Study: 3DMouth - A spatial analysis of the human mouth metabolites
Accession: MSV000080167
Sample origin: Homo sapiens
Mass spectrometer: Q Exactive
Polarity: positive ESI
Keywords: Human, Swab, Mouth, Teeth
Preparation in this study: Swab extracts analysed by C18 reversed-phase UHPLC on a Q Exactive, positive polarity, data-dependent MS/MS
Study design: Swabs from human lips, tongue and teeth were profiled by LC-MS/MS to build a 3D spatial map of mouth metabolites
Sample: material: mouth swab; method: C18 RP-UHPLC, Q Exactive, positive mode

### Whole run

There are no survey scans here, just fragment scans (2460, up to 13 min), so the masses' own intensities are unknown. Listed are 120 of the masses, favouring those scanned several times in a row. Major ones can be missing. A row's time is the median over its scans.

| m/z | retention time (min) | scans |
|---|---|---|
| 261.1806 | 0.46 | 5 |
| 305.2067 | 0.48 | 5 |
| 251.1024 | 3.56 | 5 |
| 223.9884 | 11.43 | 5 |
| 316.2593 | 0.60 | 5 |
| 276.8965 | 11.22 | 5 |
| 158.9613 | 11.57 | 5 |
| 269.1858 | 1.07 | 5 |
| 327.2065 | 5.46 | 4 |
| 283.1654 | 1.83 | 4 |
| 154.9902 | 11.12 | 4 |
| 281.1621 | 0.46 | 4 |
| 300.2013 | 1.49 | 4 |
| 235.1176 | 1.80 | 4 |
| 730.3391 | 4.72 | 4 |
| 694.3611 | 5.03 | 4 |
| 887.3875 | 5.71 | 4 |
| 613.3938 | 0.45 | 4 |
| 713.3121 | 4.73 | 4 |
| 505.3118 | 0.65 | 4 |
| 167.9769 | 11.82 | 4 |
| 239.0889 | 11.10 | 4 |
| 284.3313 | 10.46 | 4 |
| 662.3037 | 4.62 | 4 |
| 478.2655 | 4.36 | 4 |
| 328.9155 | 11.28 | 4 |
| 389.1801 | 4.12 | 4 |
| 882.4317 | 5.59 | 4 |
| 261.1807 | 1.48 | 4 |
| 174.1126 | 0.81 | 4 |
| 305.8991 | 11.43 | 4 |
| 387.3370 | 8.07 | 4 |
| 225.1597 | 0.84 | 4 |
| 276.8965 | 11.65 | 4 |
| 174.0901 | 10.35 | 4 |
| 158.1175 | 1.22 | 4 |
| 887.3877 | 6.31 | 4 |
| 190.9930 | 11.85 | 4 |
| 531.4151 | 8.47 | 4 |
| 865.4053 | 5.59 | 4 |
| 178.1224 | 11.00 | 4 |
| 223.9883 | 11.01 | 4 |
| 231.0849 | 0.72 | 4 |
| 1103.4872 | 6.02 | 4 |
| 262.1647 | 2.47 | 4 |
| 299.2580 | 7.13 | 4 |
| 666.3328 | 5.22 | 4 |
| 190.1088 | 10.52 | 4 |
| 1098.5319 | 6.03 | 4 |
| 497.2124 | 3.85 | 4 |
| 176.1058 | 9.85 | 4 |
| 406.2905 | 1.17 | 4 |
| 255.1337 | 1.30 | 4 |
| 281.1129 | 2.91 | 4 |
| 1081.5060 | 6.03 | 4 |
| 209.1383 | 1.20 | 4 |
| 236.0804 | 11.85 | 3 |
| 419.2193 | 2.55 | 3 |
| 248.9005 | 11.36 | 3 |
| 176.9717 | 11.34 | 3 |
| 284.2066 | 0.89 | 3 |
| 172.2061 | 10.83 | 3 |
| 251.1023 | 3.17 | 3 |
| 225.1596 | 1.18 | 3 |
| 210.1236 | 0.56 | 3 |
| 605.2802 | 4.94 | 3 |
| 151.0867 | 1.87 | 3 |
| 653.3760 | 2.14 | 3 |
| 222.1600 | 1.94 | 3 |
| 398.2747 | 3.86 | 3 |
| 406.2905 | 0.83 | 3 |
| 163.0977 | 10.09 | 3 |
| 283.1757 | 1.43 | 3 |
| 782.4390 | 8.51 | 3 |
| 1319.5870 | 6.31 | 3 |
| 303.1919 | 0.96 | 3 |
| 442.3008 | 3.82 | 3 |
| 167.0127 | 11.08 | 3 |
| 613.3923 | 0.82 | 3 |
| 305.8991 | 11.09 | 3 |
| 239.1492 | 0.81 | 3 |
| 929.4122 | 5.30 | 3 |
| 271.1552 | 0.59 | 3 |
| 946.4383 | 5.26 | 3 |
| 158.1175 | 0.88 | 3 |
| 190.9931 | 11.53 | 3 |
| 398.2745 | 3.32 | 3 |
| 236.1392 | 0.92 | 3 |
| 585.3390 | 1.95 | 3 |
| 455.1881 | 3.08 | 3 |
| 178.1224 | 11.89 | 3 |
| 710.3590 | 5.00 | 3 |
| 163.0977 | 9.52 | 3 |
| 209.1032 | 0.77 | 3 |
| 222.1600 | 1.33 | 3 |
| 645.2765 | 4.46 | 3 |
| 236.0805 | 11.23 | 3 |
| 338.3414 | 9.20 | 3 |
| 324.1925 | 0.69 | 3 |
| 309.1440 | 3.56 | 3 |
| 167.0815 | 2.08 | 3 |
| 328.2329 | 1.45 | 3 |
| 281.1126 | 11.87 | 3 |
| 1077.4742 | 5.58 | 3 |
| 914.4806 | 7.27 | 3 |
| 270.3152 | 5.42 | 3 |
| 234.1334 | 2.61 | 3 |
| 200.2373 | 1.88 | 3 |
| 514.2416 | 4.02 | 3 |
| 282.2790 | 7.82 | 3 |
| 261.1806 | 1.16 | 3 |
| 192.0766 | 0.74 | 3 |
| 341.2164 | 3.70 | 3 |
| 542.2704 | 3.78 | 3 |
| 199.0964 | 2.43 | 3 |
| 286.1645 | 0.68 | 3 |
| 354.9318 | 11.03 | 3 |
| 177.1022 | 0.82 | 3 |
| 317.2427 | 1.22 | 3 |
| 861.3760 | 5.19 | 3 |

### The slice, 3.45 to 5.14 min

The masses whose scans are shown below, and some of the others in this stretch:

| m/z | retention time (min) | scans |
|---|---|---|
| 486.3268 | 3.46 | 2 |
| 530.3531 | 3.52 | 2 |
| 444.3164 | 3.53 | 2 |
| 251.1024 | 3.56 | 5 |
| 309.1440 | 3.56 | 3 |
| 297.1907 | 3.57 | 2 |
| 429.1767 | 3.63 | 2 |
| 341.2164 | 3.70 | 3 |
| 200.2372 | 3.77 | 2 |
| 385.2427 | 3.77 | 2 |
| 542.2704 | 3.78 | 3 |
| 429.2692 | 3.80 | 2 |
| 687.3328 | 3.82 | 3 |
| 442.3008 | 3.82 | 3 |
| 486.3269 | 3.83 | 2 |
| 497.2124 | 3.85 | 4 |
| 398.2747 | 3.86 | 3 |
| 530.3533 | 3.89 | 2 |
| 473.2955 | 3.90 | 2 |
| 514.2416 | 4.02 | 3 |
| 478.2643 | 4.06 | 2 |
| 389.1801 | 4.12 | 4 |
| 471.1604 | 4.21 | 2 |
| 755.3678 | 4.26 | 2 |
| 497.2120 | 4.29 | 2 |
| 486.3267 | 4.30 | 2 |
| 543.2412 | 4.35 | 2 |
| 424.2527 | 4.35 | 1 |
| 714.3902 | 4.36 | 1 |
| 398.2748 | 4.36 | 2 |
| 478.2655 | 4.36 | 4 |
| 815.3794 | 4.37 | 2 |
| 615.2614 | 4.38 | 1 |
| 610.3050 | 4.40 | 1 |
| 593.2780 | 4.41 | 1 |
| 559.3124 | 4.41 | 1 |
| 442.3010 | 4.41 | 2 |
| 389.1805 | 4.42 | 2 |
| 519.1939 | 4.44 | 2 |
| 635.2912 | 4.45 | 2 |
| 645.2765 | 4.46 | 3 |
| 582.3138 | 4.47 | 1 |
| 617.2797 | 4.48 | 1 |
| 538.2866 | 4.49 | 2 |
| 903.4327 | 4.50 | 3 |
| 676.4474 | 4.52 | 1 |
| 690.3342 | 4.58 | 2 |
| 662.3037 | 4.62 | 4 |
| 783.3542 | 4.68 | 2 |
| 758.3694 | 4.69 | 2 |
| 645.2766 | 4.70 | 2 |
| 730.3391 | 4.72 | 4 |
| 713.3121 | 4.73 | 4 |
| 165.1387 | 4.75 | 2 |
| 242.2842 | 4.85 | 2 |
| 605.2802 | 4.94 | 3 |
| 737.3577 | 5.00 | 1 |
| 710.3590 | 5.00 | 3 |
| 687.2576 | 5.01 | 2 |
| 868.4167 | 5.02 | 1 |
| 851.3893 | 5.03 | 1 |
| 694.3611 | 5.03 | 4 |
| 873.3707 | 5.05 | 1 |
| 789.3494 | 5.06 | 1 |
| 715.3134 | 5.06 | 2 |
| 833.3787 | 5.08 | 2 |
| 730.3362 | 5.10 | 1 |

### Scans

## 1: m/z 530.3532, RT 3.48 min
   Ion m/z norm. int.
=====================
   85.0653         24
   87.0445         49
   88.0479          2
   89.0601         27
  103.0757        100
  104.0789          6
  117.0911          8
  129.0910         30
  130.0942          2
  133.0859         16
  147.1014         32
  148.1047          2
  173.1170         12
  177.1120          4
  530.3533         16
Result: [M+NH4]+ of C24H48O11; best candidate, uncertain: C=CCOCCOCCOCCOCCOCCOCCOCCOCCOCCOCCOC.
Assigned peaks: m/z 85.0653 C5H9O+; m/z 87.0445 C4H7O2+; m/z 89.0601 C4H9O2+; m/z 103.0757 C5H11O2+; m/z 117.0911 C6H13O2+; m/z 129.0910 C7H13O2+; m/z 133.0859 C6H13O3+; m/z 147.1014 C7H15O3+; m/z 173.1170 C9H17O3+; m/z 530.3533 C24H52NO11+ (precursor)
Structure candidates for C24H48O11 [M+NH4]+, most likely first: C=CCOCCOCCOCCOCCOCCOCCOCCOCCOCCOCCOC 0.53; C=COCCCOCCOCCOCCOCCOCCOCCOCCOCCOCCOC 0.03; something else 0.44

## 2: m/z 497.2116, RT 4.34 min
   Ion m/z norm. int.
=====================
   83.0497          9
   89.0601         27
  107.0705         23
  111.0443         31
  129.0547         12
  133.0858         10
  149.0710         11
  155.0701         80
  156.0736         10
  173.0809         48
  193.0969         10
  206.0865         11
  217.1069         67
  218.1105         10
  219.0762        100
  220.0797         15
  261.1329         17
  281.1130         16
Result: Reads as magnesium adduct ion (MgC17H37N4O9S+).

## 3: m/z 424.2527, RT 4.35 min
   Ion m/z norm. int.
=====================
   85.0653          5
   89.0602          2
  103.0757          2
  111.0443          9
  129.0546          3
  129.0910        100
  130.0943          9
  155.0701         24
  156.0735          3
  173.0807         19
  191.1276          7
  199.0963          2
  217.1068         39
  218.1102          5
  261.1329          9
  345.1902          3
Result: Likely formula C19H34O9 ([M+NH4]+, ion C19H38NO9+).
Assigned peaks: m/z 85.0653 C5H9O+; m/z 111.0443 C6H7O2+; m/z 129.0910 C7H13O2+; m/z 173.0807 C8H13O4+; m/z 191.1276 C9H19O4+; m/z 217.1068 C10H17O5+; m/z 261.1329 C12H21O6+

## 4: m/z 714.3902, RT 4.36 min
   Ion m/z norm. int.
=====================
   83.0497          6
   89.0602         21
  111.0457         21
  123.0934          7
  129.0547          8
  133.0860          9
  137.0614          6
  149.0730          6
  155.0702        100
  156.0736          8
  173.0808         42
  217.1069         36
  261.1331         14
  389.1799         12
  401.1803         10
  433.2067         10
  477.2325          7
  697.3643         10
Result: Likely formula C32H56O16 ([M+NH4]+, ion C32H60NO16+). A better scan would help confirm this.
Assigned peaks: m/z 83.0497 C5H7O+; m/z 89.0602 C4H9O2+; m/z 129.0547 C6H9O3+; m/z 133.0860 C6H13O3+; m/z 173.0808 C8H13O4+; m/z 217.1069 C10H17O5+; m/z 261.1331 C12H21O6+; m/z 389.1799 C18H29O9+; m/z 433.2067 C20H33O10+; m/z 477.2325 C22H37O11+; m/z 697.3643 C32H57O16+ (loss of NH3)

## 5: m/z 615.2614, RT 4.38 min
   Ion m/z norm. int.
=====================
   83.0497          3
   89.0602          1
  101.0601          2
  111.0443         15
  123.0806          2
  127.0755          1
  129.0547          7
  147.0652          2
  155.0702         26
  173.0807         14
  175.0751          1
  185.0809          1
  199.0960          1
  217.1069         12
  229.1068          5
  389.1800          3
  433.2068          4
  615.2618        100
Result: Likely formula C27H44O14 ([M+Na]+, ion C27H44NaO14+). Another ion of the same compound would help confirm this.
Assigned peaks: m/z 83.0497 C5H7O+; m/z 101.0601 C5H9O2+; m/z 111.0443 C6H7O2+; m/z 123.0806 C8H11O+; m/z 127.0755 C7H11O2+; m/z 129.0547 C6H9O3+; m/z 147.0652 C6H11O4+; m/z 173.0807 C8H13O4+; m/z 175.0751 C11H11O2+; m/z 185.0809 C9H13O4+; m/z 199.0960 C10H15O4+; m/z 217.1069 C10H17O5+; m/z 615.2618 C27H44NaO14+ (precursor)

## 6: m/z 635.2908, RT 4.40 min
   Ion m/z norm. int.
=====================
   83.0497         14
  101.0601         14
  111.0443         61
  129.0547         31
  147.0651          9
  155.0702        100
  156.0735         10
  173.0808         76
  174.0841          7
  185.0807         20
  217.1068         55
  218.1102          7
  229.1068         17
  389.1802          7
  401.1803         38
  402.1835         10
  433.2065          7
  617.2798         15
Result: Likely formula C29H46O15 ([M+H]+, ion C29H47O15+).
Assigned peaks: m/z 83.0497 C5H7O+; m/z 101.0601 C5H9O2+; m/z 111.0443 C6H7O2+; m/z 129.0547 C6H9O3+; m/z 147.0651 C6H11O4+; m/z 173.0808 C8H13O4+; m/z 185.0807 C9H13O4+; m/z 217.1068 C10H17O5+; m/z 229.1068 C11H17O5+; m/z 389.1802 C18H29O9+; m/z 401.1803 C19H29O9+; m/z 433.2065 C20H33O10+; m/z 617.2798 C29H45O14+ (loss of H2O)

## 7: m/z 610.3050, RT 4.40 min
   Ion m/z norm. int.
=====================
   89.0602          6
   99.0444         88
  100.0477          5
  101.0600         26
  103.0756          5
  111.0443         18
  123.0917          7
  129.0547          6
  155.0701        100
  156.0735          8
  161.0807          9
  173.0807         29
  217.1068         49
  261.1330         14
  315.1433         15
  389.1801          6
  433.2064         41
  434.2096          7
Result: Appears at about the same time as scan 5, and the two masses fit one molecule, C27H44O14, as [M+Na]+ there and [M+NH4]+ here. So this ion is probably C27H48NO14+.
Assigned peaks: m/z 89.0602 C4H9O2+; m/z 99.0444 C5H7O2+; m/z 101.0600 C5H9O2+; m/z 103.0756 C5H11O2+; m/z 111.0443 C6H7O2+; m/z 129.0547 C6H9O3+; m/z 161.0807 C7H13O4+; m/z 173.0807 C8H13O4+; m/z 217.1068 C10H17O5+; m/z 261.1330 C12H21O6+; m/z 315.1433 C15H23O7+; m/z 389.1801 C18H29O9+; m/z 433.2064 C20H33O10+

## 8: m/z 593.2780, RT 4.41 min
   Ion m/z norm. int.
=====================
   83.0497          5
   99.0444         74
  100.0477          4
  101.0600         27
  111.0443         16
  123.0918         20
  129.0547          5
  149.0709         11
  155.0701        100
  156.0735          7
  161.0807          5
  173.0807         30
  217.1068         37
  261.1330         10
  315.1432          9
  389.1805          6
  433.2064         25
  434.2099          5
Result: Comes out with scan 5, and the two masses fit one molecule, C27H44O14, as [M+Na]+ there and [M+H]+ here. That would make the ion C27H45O14+.
Assigned peaks: m/z 83.0497 C5H7O+; m/z 99.0444 C5H7O2+; m/z 101.0600 C5H9O2+; m/z 111.0443 C6H7O2+; m/z 129.0547 C6H9O3+; m/z 161.0807 C7H13O4+; m/z 173.0807 C8H13O4+; m/z 217.1068 C10H17O5+; m/z 261.1330 C12H21O6+; m/z 315.1432 C15H23O7+; m/z 389.1805 C18H29O9+; m/z 433.2064 C20H33O10+

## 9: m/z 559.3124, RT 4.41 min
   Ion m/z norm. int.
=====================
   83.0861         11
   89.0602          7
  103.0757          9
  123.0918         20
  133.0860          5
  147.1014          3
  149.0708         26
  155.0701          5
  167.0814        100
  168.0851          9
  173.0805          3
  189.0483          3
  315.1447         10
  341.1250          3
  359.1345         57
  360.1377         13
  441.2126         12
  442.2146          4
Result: Small ions: 123.0918 C7H11N2+, 89.0602 C4H9O2+, 83.0861 C6H11+.

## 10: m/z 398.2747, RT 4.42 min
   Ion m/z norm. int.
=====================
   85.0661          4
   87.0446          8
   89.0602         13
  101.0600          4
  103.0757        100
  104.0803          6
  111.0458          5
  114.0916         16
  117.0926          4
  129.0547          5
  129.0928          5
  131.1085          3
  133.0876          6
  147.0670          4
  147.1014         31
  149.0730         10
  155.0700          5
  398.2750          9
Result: [M+NH4]+ of C18H36O8; best candidate, uncertain: C=CCOCCOCCOCCOCCOCCOCCOCCOC. Class: Organooxygen compounds. A better scan would help confirm this.
Assigned peaks: m/z 87.0446 C4H7O2+; m/z 89.0602 C4H9O2+; m/z 101.0600 C5H9O2+; m/z 103.0757 C5H11O2+; m/z 129.0547 C6H9O3+; m/z 147.1014 C7H15O3+; m/z 398.2750 C18H40NO8+ (precursor)
Structure candidates for C18H36O8 [M+NH4]+, most likely first: C=CCOCCOCCOCCOCCOCCOCCOCCOC 0.63; something else 0.37

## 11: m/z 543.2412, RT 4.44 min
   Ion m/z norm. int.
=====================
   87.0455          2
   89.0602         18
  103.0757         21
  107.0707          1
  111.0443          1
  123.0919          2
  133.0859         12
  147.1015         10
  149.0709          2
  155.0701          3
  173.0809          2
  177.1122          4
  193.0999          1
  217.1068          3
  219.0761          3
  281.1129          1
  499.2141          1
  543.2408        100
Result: Likely formula C24H40O12 ([M+Na]+, ion C24H40NaO12+). Another ion of the same compound would help confirm this.
Assigned peaks: m/z 89.0602 C4H9O2+; m/z 103.0757 C5H11O2+; m/z 107.0707 C4H11O3+; m/z 111.0443 C6H7O2+; m/z 133.0859 C6H13O3+; m/z 147.1015 C7H15O3+; m/z 173.0809 C8H13O4+; m/z 177.1122 C8H17O4+; m/z 217.1068 C10H17O5+; m/z 499.2141 C22H36NaO11+ (loss of C2H4O); m/z 543.2408 C24H40NaO12+ (precursor)

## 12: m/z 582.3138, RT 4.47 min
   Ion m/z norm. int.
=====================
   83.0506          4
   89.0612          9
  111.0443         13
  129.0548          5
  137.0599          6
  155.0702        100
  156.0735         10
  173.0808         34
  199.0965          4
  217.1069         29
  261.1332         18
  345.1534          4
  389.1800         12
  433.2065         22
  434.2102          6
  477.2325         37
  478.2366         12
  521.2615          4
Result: Best ion formula, uncertain: C26H48NO13+.
Assigned peaks: m/z 111.0443 C6H7O2+; m/z 129.0548 C6H9O3+; m/z 137.0599 C8H9O2+; m/z 173.0808 C8H13O4+; m/z 217.1069 C10H17O5+; m/z 261.1332 C12H21O6+; m/z 389.1800 C18H29O9+; m/z 433.2065 C20H33O10+; m/z 477.2325 C22H37O11+

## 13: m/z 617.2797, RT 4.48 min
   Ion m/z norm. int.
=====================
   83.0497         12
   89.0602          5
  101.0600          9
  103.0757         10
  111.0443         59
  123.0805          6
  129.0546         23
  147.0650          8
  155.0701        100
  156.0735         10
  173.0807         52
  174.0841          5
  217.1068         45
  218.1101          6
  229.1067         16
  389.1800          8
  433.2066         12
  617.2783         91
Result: Elutes with scan 6, and together they fit one molecule, C29H46O15, as [M+H]+ there and [M+H-H2O]+ here. From this scan alone: Likely formula C27H46O14 ([M+Na]+, ion C27H46NaO14+). Another ion of the same compound would help confirm this.
Assigned peaks: m/z 83.0497 C5H7O+; m/z 89.0602 C4H9O2+; m/z 101.0600 C5H9O2+; m/z 103.0757 C5H11O2+; m/z 111.0443 C6H7O2+; m/z 123.0805 C8H11O+; m/z 129.0546 C6H9O3+; m/z 147.0650 C6H11O4+; m/z 173.0807 C8H13O4+; m/z 217.1068 C10H17O5+; m/z 617.2783 C27H46NaO14+ (precursor)

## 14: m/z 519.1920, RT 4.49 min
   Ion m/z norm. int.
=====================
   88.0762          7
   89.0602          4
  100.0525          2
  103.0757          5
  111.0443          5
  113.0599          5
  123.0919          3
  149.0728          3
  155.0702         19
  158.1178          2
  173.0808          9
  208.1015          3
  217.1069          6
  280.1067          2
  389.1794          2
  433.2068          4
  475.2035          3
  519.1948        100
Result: Precursor loses CO2 to 475.2035. Small ions: 123.0919 C7H11N2+, 89.0602 C4H9O2+, 88.0762 C4H10NO+. Possible markers: 89.0602 (polyethylene glycol unit).

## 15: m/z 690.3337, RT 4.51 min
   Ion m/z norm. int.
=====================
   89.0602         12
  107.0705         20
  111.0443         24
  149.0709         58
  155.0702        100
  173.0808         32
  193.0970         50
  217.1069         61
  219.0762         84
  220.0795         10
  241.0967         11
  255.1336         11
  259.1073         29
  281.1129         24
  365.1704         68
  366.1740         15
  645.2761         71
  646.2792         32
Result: Precursor loses C2H7N to 645.2761. Small ions: 107.0705 C4H11O3+, 89.0602 C4H9O2+.

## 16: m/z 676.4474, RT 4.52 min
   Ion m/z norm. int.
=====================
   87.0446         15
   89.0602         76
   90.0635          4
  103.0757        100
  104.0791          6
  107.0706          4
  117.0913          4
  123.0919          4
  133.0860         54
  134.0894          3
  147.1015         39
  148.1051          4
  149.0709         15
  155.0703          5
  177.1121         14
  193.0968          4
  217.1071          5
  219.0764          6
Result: Likely formula C31H62O14 ([M+NH4]+, ion C31H66NO14+).
Assigned peaks: m/z 87.0446 C4H7O2+; m/z 89.0602 C4H9O2+; m/z 103.0757 C5H11O2+; m/z 117.0913 C6H13O2+; m/z 133.0860 C6H13O3+; m/z 147.1015 C7H15O3+; m/z 177.1121 C8H17O4+; m/z 217.1071 C10H17O5+

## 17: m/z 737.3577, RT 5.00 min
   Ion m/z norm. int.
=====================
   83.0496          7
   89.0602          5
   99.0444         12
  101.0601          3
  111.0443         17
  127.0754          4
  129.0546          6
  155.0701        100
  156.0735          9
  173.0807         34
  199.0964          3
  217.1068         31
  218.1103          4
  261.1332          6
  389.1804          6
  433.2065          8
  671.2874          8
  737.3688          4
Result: Best ion formula, uncertain: C34H57O17+. Another ion of the same compound would help confirm this.
Assigned peaks: m/z 83.0496 C5H7O+; m/z 89.0602 C4H9O2+; m/z 99.0444 C5H7O2+; m/z 111.0443 C6H7O2+; m/z 127.0754 C7H11O2+; m/z 129.0546 C6H9O3+; m/z 173.0807 C8H13O4+; m/z 217.1068 C10H17O5+; m/z 261.1332 C12H21O6+; m/z 389.1804 C18H29O9+; m/z 433.2065 C20H33O10+; m/z 737.3688 C34H57O17+ (precursor)

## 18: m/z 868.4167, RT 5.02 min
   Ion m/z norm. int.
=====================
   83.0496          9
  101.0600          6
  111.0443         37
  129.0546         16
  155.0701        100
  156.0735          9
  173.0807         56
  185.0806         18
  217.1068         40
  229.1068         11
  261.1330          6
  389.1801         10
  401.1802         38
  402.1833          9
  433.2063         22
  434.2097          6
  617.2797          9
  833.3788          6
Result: Best ion formula, uncertain: C39H66NO20+.
Assigned peaks: m/z 83.0496 C5H7O+; m/z 101.0600 C5H9O2+; m/z 111.0443 C6H7O2+; m/z 129.0546 C6H9O3+; m/z 173.0807 C8H13O4+; m/z 185.0806 C9H13O4+; m/z 217.1068 C10H17O5+; m/z 229.1068 C11H17O5+; m/z 261.1330 C12H21O6+; m/z 389.1801 C18H29O9+; m/z 401.1802 C19H29O9+; m/z 433.2063 C20H33O10+; m/z 617.2797 C29H45O14+; m/z 833.3788 C39H61O19+ (loss of H2O + NH3)

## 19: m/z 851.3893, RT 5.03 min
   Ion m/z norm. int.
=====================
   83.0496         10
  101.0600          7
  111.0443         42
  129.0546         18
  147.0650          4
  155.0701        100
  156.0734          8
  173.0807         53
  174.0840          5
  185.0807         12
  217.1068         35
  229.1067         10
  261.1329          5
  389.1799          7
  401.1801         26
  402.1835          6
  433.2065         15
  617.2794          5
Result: Best ion formula, uncertain: C39H63O20+.
Assigned peaks: m/z 83.0496 C5H7O+; m/z 101.0600 C5H9O2+; m/z 111.0443 C6H7O2+; m/z 129.0546 C6H9O3+; m/z 147.0650 C6H11O4+; m/z 173.0807 C8H13O4+; m/z 185.0807 C9H13O4+; m/z 217.1068 C10H17O5+; m/z 229.1067 C11H17O5+; m/z 261.1329 C12H21O6+; m/z 389.1799 C18H29O9+; m/z 401.1801 C19H29O9+; m/z 433.2065 C20H33O10+; m/z 617.2794 C29H45O14+

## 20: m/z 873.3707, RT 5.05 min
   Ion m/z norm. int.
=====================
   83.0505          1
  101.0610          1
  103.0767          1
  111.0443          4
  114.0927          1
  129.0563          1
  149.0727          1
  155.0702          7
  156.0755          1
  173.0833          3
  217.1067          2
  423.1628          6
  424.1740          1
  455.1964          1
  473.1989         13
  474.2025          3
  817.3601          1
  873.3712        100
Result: Best ion formula, uncertain: C39H62NaO20+. Another ion of the same compound would help confirm this.
Assigned peaks: m/z 101.0610 C5H9O2+; m/z 103.0767 C5H11O2+; m/z 111.0443 C6H7O2+; m/z 217.1067 C10H17O5+; m/z 873.3712 C39H62NaO20+ (precursor)

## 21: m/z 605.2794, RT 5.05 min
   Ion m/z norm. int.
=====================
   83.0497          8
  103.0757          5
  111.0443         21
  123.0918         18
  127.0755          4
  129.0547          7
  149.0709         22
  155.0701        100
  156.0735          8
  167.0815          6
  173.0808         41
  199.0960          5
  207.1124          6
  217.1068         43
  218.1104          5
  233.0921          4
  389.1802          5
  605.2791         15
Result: Best ion formula, uncertain: C28H45O14+. A better scan would help confirm this.
Assigned peaks: m/z 83.0497 C5H7O+; m/z 103.0757 C5H11O2+; m/z 111.0443 C6H7O2+; m/z 127.0755 C7H11O2+; m/z 129.0547 C6H9O3+; m/z 173.0808 C8H13O4+; m/z 199.0960 C10H15O4+; m/z 217.1068 C10H17O5+; m/z 389.1802 C18H29O9+; m/z 605.2791 C28H45O14+ (precursor)

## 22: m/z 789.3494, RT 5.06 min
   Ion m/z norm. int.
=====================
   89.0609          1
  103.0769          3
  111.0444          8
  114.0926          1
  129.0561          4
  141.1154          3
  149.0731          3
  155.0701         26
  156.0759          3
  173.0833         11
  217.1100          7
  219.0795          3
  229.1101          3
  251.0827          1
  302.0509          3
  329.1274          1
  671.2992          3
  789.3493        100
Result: Small ions: 114.0926 C6H12NO+, 89.0609 C4H9O2+.

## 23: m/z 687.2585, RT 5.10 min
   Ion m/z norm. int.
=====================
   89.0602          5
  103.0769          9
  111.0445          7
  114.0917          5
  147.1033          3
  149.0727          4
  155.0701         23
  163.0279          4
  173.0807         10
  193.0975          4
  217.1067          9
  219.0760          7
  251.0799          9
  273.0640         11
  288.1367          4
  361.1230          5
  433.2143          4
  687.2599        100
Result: Best ion formula, uncertain: C30H48KO15+. Another ion of the same compound would help confirm this.
Assigned peaks: m/z 89.0602 C4H9O2+; m/z 111.0445 C6H7O2+; m/z 149.0727 C8H14K+; m/z 173.0807 C8H13O4+; m/z 217.1067 C10H17O5+; m/z 288.1367 C17H20O4+•; m/z 687.2599 C30H48KO15+ (precursor)

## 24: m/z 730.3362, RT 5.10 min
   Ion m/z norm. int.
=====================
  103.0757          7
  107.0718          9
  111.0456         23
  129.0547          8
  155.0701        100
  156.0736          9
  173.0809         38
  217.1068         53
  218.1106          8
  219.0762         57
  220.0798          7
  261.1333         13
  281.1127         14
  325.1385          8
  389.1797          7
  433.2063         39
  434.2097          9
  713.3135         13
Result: Precursor loses NH3 to 713.3135.

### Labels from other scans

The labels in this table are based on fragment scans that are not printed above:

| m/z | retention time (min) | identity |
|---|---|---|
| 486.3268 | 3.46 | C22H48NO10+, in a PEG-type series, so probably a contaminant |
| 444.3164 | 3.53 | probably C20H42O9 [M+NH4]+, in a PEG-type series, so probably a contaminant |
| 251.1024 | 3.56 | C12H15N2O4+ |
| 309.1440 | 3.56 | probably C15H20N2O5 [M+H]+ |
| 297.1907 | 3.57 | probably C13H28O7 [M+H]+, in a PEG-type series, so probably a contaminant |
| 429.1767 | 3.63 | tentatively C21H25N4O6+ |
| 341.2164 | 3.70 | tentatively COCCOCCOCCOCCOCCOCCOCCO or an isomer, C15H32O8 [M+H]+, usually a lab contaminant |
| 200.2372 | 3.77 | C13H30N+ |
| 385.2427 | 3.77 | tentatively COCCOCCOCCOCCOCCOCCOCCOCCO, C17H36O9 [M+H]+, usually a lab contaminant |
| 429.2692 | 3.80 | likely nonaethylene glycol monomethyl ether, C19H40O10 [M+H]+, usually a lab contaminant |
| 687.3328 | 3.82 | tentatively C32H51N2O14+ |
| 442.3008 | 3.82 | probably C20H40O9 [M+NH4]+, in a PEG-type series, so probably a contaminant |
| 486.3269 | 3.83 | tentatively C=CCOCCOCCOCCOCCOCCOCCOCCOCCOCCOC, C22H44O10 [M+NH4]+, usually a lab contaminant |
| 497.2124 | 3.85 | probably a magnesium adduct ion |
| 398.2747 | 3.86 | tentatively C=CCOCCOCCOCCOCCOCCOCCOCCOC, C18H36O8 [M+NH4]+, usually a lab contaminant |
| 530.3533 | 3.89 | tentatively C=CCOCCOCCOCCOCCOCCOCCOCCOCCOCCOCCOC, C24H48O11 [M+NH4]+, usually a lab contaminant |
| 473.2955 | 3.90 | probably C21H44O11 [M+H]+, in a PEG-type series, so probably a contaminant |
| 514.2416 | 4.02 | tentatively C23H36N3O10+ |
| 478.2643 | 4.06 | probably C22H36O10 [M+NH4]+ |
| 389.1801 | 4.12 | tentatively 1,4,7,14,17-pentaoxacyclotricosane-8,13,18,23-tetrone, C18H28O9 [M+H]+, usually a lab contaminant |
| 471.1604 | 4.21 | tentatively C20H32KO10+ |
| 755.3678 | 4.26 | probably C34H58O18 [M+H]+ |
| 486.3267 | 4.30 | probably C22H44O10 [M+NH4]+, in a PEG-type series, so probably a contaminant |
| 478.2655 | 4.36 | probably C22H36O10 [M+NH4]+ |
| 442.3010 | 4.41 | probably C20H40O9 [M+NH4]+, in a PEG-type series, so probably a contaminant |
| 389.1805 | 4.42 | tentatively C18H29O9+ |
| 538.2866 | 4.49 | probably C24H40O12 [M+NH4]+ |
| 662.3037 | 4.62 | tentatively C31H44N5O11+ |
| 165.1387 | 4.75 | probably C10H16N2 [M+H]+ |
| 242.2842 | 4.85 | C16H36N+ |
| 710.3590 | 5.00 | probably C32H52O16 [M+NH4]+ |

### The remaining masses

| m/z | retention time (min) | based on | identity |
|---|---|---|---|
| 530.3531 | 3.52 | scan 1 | tentatively C=CCOCCOCCOCCOCCOCCOCCOCCOCCOCCOCCOC, C24H48O11 [M+NH4]+, usually a lab contaminant |
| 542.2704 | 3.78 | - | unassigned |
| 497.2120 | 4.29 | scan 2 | probably a magnesium adduct ion |
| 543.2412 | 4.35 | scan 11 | probably C24H40O12 [M+Na]+ |
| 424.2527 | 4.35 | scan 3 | probably C19H34O9 [M+NH4]+ |
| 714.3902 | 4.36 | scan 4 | probably C32H56O16 [M+NH4]+ |
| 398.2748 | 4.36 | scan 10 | tentatively C=CCOCCOCCOCCOCCOCCOCCOCCOC, C18H36O8 [M+NH4]+, usually a lab contaminant |
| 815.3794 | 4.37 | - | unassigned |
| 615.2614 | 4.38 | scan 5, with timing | probably [M+Na]+ of the molecule that gives 610.3050 (C27H44O14) |
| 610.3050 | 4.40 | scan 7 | probably C27H44O14 [M+NH4]+ |
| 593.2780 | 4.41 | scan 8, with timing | probably [M+H]+ of the molecule that gives 610.3050 (C27H44O14) |
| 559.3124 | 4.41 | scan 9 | unassigned |
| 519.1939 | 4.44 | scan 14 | unassigned |
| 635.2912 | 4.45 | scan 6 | probably C29H46O15 [M+H]+ |
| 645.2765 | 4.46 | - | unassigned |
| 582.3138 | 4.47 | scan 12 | tentatively C26H48NO13+ |
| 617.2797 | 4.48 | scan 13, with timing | probably C27H46O14 [M+Na]+, though it may just be [M+H-H2O]+ of the molecule that gives 635.2912 (C29H46O15) |
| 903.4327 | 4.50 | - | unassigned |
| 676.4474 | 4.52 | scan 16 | probably C31H62O14 [M+NH4]+ |
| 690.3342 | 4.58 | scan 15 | unassigned |
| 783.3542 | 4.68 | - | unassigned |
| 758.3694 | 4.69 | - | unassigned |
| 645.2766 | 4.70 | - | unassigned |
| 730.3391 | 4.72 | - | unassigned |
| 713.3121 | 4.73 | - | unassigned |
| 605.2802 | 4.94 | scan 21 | tentatively C28H45O14+ |
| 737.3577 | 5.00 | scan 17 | tentatively C34H57O17+ |
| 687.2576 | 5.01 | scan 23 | tentatively C30H48KO15+ |
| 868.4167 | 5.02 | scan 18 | tentatively C39H66NO20+ |
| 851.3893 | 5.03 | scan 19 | tentatively C39H63O20+ |
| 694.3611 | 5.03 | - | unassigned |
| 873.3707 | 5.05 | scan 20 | tentatively C39H62NaO20+ |
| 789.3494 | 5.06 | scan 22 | unassigned |
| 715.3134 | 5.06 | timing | probably [M+Na]+ of the molecule that gives 710.3590 (C32H52O16) |
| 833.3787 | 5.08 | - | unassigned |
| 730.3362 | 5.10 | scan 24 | unassigned |

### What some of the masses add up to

- At 4.40 min, 3 masses probably come from one molecule, C27H44O14: 610.3050 [M+NH4]+, 593.2780 [M+H]+ and 615.2614 [M+Na]+.
- At 5.00 min, 2 masses probably come from one molecule, C32H52O16: 710.3590 [M+NH4]+ and 715.3134 [M+Na]+.